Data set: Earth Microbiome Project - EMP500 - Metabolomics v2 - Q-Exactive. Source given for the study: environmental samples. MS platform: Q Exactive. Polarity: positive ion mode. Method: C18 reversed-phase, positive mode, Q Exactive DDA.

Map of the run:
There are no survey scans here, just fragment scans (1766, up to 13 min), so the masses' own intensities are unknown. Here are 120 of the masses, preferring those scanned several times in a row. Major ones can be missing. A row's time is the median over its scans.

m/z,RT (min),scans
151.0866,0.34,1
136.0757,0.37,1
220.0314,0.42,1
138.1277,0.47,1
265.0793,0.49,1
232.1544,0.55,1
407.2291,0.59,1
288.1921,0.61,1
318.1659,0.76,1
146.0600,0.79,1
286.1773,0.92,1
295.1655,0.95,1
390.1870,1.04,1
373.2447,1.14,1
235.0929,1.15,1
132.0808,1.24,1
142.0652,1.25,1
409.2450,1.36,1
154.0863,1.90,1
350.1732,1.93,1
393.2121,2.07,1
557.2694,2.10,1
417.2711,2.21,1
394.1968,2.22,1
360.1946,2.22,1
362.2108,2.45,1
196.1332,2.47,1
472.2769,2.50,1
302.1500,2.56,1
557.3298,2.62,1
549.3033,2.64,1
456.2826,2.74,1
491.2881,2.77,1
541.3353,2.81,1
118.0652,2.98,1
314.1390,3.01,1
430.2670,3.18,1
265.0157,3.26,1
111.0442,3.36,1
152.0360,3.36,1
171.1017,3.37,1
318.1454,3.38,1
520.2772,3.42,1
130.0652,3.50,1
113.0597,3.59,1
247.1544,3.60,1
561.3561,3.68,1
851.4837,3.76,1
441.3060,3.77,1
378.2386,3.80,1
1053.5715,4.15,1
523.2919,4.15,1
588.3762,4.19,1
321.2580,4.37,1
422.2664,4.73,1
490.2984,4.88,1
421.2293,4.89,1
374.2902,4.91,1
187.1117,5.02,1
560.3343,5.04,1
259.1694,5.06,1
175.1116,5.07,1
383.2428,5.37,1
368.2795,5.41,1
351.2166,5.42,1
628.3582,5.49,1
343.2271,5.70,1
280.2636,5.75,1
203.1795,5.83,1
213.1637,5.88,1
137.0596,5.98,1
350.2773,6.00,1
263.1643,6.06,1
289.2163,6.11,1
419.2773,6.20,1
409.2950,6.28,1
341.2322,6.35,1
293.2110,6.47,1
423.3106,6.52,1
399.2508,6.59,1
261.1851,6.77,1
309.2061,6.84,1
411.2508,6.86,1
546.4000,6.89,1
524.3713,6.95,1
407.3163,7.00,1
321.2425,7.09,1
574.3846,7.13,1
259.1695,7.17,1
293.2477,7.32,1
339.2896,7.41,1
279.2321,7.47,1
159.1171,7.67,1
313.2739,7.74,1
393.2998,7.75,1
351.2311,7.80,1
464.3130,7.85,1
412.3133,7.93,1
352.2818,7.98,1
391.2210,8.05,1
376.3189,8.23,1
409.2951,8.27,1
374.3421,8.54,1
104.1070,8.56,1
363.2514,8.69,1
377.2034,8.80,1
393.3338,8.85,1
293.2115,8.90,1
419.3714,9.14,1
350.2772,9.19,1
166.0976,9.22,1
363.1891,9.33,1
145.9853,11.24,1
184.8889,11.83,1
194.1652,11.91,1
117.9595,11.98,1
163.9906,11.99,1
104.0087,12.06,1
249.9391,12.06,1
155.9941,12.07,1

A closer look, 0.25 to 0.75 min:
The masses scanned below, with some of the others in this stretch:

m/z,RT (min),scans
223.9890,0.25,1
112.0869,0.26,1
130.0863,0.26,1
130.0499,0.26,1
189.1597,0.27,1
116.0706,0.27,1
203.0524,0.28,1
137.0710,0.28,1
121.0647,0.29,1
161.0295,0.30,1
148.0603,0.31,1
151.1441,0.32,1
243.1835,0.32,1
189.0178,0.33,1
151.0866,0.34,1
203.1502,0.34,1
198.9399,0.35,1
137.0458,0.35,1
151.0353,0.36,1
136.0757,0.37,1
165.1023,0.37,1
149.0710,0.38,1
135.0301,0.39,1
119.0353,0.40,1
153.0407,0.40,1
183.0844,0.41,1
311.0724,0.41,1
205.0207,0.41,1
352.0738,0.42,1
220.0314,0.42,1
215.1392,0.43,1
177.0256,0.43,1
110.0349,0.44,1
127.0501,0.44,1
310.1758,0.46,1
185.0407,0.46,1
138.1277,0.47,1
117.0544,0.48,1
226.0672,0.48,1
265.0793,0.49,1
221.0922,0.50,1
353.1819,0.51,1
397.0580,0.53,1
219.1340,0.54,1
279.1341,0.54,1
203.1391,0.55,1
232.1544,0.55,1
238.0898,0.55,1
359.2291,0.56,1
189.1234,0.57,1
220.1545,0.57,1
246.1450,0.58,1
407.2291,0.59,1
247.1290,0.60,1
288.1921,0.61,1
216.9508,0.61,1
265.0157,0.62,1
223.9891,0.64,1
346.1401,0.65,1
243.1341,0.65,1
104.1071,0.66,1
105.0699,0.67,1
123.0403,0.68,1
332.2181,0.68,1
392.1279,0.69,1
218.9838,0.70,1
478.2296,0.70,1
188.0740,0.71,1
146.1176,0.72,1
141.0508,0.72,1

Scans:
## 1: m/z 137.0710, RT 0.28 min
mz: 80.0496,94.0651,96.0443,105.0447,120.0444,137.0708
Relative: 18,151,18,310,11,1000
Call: Composition C7H9N2O+; not identified further. Likely class: Pyridines and derivatives.
Peaks:
  80.0496 C5H6N+ loss of C2H3NO
  94.0651 C6H8N+ loss of HNCO
  96.0443 C5H6NO+ loss of C2H3N
  105.0447 C6H5N2+ loss of CH4O
  137.0708 C7H9N2O+ precursor

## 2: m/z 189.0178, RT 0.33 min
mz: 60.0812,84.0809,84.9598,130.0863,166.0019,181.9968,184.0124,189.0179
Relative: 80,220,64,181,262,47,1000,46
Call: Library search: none. No confident formula.

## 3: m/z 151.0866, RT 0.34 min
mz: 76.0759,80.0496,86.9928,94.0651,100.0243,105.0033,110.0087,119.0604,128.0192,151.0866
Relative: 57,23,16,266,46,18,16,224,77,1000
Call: Composition C8H11N2O+; not identified further.
Peaks:
  80.0496 C5H6N+ loss of C3H5NO
  94.0651 C6H8N+ loss of C2H3NO
  119.0604 C7H7N2+ loss of CH4O
  151.0866 C8H11N2O+ precursor

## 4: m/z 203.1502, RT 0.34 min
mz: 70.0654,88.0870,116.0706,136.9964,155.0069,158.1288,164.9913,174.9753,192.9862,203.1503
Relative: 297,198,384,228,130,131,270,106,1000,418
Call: Composition C8H19N4O2+; not identified further. Much of the strong signal is not assigned to this ion.

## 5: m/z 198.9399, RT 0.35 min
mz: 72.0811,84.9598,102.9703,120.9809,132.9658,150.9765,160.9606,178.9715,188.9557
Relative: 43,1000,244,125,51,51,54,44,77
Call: Reads as inorganic or metal-containing ion.

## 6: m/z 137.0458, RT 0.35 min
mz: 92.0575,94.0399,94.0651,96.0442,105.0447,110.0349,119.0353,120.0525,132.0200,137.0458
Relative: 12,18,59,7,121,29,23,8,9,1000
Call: Composition C5H5N4O+; not identified further.

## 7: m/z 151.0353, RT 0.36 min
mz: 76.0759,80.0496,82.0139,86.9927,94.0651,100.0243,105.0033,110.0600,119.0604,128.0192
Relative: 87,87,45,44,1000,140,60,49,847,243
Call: Probably not a sample metabolite as such: magnesium adduct ion, MgC5H7N2O2+. This scan alone may not settle the call.

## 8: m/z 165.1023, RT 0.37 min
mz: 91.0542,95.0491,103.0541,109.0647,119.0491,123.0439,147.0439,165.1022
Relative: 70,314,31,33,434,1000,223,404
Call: Composition C9H13N2O+; not identified further. Much of the strong signal is not assigned to this ion.

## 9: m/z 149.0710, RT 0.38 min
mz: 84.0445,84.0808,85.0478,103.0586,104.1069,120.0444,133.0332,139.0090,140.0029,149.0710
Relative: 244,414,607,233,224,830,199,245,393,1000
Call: Ion C8H9N2O+, likely [M+H]+ of C8H8N2O; structure open.

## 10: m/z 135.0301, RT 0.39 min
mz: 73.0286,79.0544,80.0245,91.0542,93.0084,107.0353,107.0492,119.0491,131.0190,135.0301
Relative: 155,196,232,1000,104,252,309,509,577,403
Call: Composition C5H3N4O+; not identified further. This ion alone may not settle the call. Much of the strong signal is not assigned to this ion.

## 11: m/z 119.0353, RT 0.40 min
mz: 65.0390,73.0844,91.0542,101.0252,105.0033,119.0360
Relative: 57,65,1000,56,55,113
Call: Composition C5H3N4+; not identified further. This ion alone may not settle the call. Much of the strong signal is not assigned to this ion.

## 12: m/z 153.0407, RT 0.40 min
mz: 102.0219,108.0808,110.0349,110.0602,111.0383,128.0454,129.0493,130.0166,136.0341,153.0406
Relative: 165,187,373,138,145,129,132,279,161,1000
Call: Ion C5H5N4O2+, likely [M+H]+ of C5H4N4O2; structure open.

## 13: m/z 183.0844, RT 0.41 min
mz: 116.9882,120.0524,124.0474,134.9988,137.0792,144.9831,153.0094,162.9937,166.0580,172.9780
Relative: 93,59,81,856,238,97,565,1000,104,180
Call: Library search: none. No confident formula. Mass differences fit NH3 to 166.0580, CH2O2 to 137.0792.

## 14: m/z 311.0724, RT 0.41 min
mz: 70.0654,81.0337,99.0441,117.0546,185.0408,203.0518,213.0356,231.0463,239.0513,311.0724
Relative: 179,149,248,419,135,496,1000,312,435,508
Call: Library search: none. No confident formula. Low-mass fragments fit 117.0546 C5H9O3+, 99.0441 C5H7O2+, 81.0337 C5H5O+, 70.0654 C4H8N+. Commonly read as 70.0654 (proline immonium), though other structures fit.

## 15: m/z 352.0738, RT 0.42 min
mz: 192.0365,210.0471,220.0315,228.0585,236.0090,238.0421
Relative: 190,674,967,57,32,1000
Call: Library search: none. No confident formula. Mass differences fit C5H8O4 to 220.0315.

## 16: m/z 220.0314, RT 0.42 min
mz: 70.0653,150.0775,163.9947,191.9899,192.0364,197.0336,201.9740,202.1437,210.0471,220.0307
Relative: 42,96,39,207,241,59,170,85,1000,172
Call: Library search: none. No confident formula. Mass differences fit CO to 192.0364.

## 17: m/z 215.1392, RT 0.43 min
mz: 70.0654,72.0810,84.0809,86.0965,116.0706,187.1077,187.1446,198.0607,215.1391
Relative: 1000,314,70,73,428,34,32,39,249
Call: Tentatively Valylproline, CC(C)C(N)C(=O)N1CCCC1C(=O)O or a related isomer (C10H18N2O3, [M+H]+). Likely class: Carboxylic acids and derivatives.
Peaks:
  70.0654 C4H8N+
  72.0810 C4H10N+
  84.0809 C5H10N+
  86.0965 C5H12N+
  116.0706 C5H10NO2+ loss of C5H9NO
  215.1391 C10H19N2O3+ precursor

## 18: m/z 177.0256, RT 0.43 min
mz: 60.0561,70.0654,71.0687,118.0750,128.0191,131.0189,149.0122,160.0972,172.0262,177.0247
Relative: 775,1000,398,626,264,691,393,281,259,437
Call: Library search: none. No confident formula.

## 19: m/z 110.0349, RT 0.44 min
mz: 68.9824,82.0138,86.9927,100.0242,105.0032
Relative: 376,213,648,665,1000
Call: Composition C4H4N3O+; not identified further. May be an in-source fragment. Much of the strong signal is not assigned to this ion.

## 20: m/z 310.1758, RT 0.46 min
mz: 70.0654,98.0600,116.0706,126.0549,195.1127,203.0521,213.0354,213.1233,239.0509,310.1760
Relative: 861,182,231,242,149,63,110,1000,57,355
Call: Likely Pro-Pro-Pro, O=C(O)C1CCCN1C(=O)C1CCCN1C(=O)C1CCCN1 or a close isomer (C15H23N3O4, [M+H]+). Likely class: Polypeptides.
Peaks:
  70.0654 C4H8N+
  98.0600 C5H8NO+
  116.0706 C5H10NO2+
  126.0549 C6H8NO2+
  195.1127 C10H15N2O2+
  213.1233 C10H17N2O3+ loss of C5H7NO
  310.1760 C15H24N3O4+ precursor

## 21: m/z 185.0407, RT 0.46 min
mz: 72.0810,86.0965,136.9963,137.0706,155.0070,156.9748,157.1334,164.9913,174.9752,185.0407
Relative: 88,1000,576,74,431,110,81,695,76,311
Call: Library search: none. No confident formula.

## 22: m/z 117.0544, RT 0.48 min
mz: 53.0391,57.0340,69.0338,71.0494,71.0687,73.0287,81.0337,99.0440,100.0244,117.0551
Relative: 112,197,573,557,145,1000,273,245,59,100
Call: Level 3: related to the [M+H-H2O]+ ion of Monomethyl glutaric acid, COC(=O)CCCC(=O)O, with -C (-12.0000 Da). 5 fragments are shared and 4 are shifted. Ion formula C5H9O3+. Treat the relationship as a lead only.
Peaks:
  53.0391 C4H5+ loss of CH2O2 + H2O
  57.0340 C3H5O+ loss of C2H4O2
  69.0338 C4H5O+ loss of CH4O2
  71.0494 C4H7O+ loss of CH2O2
  73.0287 C3H5O2+ loss of C2H4O
  81.0337 C5H5O+ loss of 2 H2O
  99.0440 C5H7O2+ loss of H2O
  117.0551 C5H9O3+ precursor

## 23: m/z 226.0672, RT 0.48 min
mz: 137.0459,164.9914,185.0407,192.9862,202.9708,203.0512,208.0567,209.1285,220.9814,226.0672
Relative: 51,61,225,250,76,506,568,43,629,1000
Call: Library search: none. No confident formula. Mass differences fit H2O to 208.0567.

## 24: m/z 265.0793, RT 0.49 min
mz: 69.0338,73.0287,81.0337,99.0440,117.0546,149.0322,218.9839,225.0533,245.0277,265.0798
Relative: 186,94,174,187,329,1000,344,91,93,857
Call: Likely Thymidine, Cc1cn(C2CC(O)C(CO)O2)c(=O)[nH]c1=O (C10H14N2O5, [M+Na]+). This scan alone may not settle the call.
Possible structures for C10H14N2O5 [M+Na]+ (probability):
  Thymidine, Cc1cn(C2CC(O)C(CO)O2)c(=O)[nH]c1=O (72%)
  something else (28%)
Peaks:
  69.0338 C4H5O+
  73.0287 C3H5O2+
  81.0337 C5H5O+
  99.0440 C5H7O2+
  117.0546 C5H9O3+ from *C1CC(O)C(CO)O1
  149.0322 C5H6N2NaO2+
  265.0798 C10H14N2NaO5+ precursor

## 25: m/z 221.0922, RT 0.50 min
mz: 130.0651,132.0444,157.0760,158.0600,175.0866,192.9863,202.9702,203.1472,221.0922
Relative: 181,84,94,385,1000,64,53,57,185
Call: Tentatively Oxindolylalanine, NC(CC1C(=O)Nc2ccccc21)C(=O)O (C11H12N2O3, [M+H]+). Likely class: Indoles and derivatives.
Possible structures for C11H12N2O3 [M+H]+ (probability):
  Oxindolylalanine, NC(CC1C(=O)Nc2ccccc21)C(=O)O (64%)
  O=C(O)C1CC2c3ccccc3NOC2N1 (4%)
  2-(3-amino-2-oxo-3,4-dihydro-1H-quinolin-4-yl)acetic acid, NC1C(=O)Nc2ccccc2C1CC(=O)O (4%)
  O=C(O)C1CC2(O)c3ccccc3NC2N1 (3%)
  something else (25%)
Peaks:
  130.0651 C9H8N+ loss of C2H5NO3
  132.0444 C8H6NO+ loss of C3H7NO2
  157.0760 C10H9N2+ loss of CH2O2 + H2O
  158.0600 C10H8NO+ loss of CH5NO2
  175.0866 C10H11N2O+ loss of CH2O2
  221.0922 C11H13N2O3+ precursor

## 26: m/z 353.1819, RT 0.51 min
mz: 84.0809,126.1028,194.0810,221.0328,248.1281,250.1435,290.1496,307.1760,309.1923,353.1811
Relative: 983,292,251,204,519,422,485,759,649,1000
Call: Tentative composition C16H25N4O5+.
Possible structures for C16H24N4O5 [M+H]+ (probability):
  N=C(N)NCCCCC(NC(Cc1ccc(O)cc1)C(=O)O)C(=O)O (45%)
  something else (55%)
Peaks:
  84.0809 C5H10N+
  126.1028 C6H12N3+
  194.0810 C10H12NO3+
  221.0328 C10H7NO5+•
  248.1281 C14H18NO3+
  250.1435 C14H20NO3+
  290.1496 C15H20N3O3+ loss of CH5NO2
  307.1760 C15H23N4O3+ loss of CH2O2
  309.1923 C15H25N4O3+ loss of CO2
  353.1811 C16H25N4O5+ precursor

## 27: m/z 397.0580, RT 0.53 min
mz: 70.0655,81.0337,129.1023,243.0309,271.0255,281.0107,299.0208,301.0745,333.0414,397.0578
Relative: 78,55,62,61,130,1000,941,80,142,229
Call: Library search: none. Candidate ion formulas, none certain: C15H15Cl2N6O3+, score 0.22; C20H14ClN2O5+, score 0.15. Mass differences fit CH2O2 + H2O to 333.0414. Low-mass fragments fit 129.1023 C6H13N2O+, 81.0337 C5H5O+, 70.0655 C4H8N+.

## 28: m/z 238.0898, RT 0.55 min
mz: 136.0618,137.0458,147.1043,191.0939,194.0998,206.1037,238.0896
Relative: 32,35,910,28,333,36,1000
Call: Level 4: C12H15NO2S | [M+H]+.
Peaks:
  147.1043 C10H13N+•
  194.0998 C11H16NS+ loss of CO2
  238.0896 C12H16NO2S+ precursor

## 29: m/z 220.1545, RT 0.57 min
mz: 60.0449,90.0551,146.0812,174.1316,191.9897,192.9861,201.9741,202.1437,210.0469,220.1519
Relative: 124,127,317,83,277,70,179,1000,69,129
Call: Ion C10H22NO4+, likely [M+H]+ of C10H21NO4; structure open. This scan alone may not settle the call.
Peaks:
  60.0449 C2H6NO+
  90.0551 C3H8NO2+
  146.0812 C6H12NO3+ loss of C4H10O
  202.1437 C10H20NO3+ loss of H2O
  220.1519 C10H22NO4+ precursor

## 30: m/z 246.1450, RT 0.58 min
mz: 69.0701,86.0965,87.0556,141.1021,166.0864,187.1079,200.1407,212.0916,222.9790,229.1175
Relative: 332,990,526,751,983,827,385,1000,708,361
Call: Ion C10H20N3O4+, likely [M+H]+ of C10H19N3O4; structure open.
Possible structures for C10H19N3O4 [M+H]+ (probability):
  Asparaginyl-Isoleucine, CCC(C)C(NC(=O)C(N)CC(N)=O)C(=O)O (11%)
  Asn-Leu, CC(C)CC(NC(=O)C(N)CC(N)=O)C(=O)O (5%)
  something else (84%)
Peaks:
  69.0701 C5H9+
  86.0965 C5H12N+
  87.0556 C3H7N2O+
  141.1021 C7H13N2O+
  166.0864 C9H12NO2+
  187.1079 C8H15N2O3+ loss of C2H5NO
  229.1175 C10H17N2O4+ loss of NH3

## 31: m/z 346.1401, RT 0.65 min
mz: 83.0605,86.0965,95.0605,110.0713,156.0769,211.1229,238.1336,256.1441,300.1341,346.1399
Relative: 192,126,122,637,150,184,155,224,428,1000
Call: Ion C17H20N3O5+, likely [M+H]+ of C17H19N3O5; structure open. Likely class: Carboxylic acids and derivatives.
Peaks:
  83.0605 C4H7N2+
  86.0965 C5H12N+
  95.0605 C5H7N2+
  110.0713 C5H8N3+
  156.0769 C6H10N3O2+
  211.1229 C14H15N2+
  238.1336 C15H16N3+
  256.1441 C15H18N3O+ loss of C2H2O4
  300.1341 C16H18N3O3+ loss of CH2O2
  346.1399 C17H20N3O5+ precursor

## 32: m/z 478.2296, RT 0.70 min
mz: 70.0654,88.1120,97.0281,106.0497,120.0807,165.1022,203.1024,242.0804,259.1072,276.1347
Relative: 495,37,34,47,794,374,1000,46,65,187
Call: Ion C22H32N5O7+, likely [M+H]+ of C22H31N5O7; structure open. Likely class: Polypeptides.
Possible structures for C22H31N5O7 [M+H]+ (probability):
  NC(=O)CCC(NC(=O)C(N)Cc1ccccc1)C(=O)N1CCCC1C(=O)NC(CO)C(=O)O (in silico) (21%)
  something else (79%)
Peaks:
  70.0654 C4H8N+
  106.0497 C3H8NO3+
  120.0807 C8H10N+
  165.1022 C9H13N2O+
  203.1024 C8H15N2O4+
  242.0804 C14H12NO3+
  259.1072 C14H15N2O3+
  276.1347 C14H18N3O3+

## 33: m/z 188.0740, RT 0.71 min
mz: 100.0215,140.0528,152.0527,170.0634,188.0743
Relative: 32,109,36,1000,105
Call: Composition C8H14NO2S+; not identified further. Likely class: Azoles.
Peaks:
  140.0528 C7H10NS+ loss of CH4O2
  170.0634 C8H12NOS+ loss of H2O
  188.0743 C8H14NO2S+ precursor

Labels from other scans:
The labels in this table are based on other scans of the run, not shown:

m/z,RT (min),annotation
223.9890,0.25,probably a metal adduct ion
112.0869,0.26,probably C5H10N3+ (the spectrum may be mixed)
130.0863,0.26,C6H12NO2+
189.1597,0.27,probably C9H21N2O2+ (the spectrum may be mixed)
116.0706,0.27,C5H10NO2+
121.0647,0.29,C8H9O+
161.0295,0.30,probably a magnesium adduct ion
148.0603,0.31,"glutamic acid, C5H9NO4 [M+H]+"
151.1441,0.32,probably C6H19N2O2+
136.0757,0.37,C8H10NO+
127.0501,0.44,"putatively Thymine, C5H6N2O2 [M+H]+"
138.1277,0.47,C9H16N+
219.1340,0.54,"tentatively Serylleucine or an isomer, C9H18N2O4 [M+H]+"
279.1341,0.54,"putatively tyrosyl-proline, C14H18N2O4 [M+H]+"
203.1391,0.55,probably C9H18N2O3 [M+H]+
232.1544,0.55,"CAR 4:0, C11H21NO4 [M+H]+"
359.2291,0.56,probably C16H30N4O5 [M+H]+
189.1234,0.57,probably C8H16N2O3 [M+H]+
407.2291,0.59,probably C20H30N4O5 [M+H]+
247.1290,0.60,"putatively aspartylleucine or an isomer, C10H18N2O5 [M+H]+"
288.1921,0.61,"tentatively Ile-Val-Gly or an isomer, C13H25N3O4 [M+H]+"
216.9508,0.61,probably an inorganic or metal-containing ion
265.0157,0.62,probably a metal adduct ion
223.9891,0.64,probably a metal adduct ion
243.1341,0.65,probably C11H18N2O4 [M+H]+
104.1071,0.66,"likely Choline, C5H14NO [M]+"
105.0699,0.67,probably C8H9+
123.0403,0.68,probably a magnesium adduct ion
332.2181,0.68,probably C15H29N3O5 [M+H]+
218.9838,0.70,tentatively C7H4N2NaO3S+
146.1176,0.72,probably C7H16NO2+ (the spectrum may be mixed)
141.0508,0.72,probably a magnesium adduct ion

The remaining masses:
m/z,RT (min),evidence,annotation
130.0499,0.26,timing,probably [M+H-H2O]+ of the molecule that gives 148.0603 (glutamic acid)
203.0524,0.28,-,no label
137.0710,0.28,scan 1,C7H9N2O+
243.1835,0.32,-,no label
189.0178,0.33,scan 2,no label
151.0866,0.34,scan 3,C8H11N2O+
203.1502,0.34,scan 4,probably C8H19N4O2+ (the spectrum may be mixed)
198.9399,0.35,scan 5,probably an inorganic or metal-containing ion
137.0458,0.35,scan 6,probably C5H5N4O+
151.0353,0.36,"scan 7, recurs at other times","probably a magnesium adduct ion (perhaps background, or a peak's tail)"
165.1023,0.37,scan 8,probably C9H13N2O+ (the spectrum may be mixed)
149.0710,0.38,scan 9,probably C8H8N2O [M+H]+
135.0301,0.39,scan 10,probably C5H3N4O+ (the spectrum may be mixed)
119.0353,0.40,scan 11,probably C5H3N4+ (the spectrum may be mixed)
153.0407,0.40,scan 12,probably C5H4N4O2 [M+H]+
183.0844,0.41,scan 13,no label
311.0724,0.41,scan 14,no label
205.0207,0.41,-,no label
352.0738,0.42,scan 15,no label
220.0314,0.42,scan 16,no label
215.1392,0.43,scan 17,"tentatively Valylproline or an isomer, C10H18N2O3 [M+H]+"
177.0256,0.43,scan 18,no label
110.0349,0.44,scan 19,probably C4H4N3O+ (the spectrum may be mixed)
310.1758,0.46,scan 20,"likely Pro-Pro-Pro or an isomer, C15H23N3O4 [M+H]+"
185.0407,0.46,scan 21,no label
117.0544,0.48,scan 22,C5H9O3+
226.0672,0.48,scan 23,no label
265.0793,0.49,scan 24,"likely Thymidine, C10H14N2O5 [M+Na]+"
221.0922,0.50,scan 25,"tentatively Oxindolylalanine, C11H12N2O3 [M+H]+"
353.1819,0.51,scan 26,tentatively C16H25N4O5+
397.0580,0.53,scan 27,no label
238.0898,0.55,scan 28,probably C12H15NO2S [M+H]+
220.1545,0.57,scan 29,probably C10H21NO4 [M+H]+
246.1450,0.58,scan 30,probably C10H19N3O4 [M+H]+
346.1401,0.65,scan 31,probably C17H19N3O5 [M+H]+
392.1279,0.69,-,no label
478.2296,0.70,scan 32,probably C22H31N5O7 [M+H]+
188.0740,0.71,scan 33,C8H14NO2S+

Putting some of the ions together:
- At 0.31 min, 2 masses probably come from one molecule, glutamic acid (C5H9NO4): 148.0603 [M+H]+ and 130.0499 [M+H-H2O]+.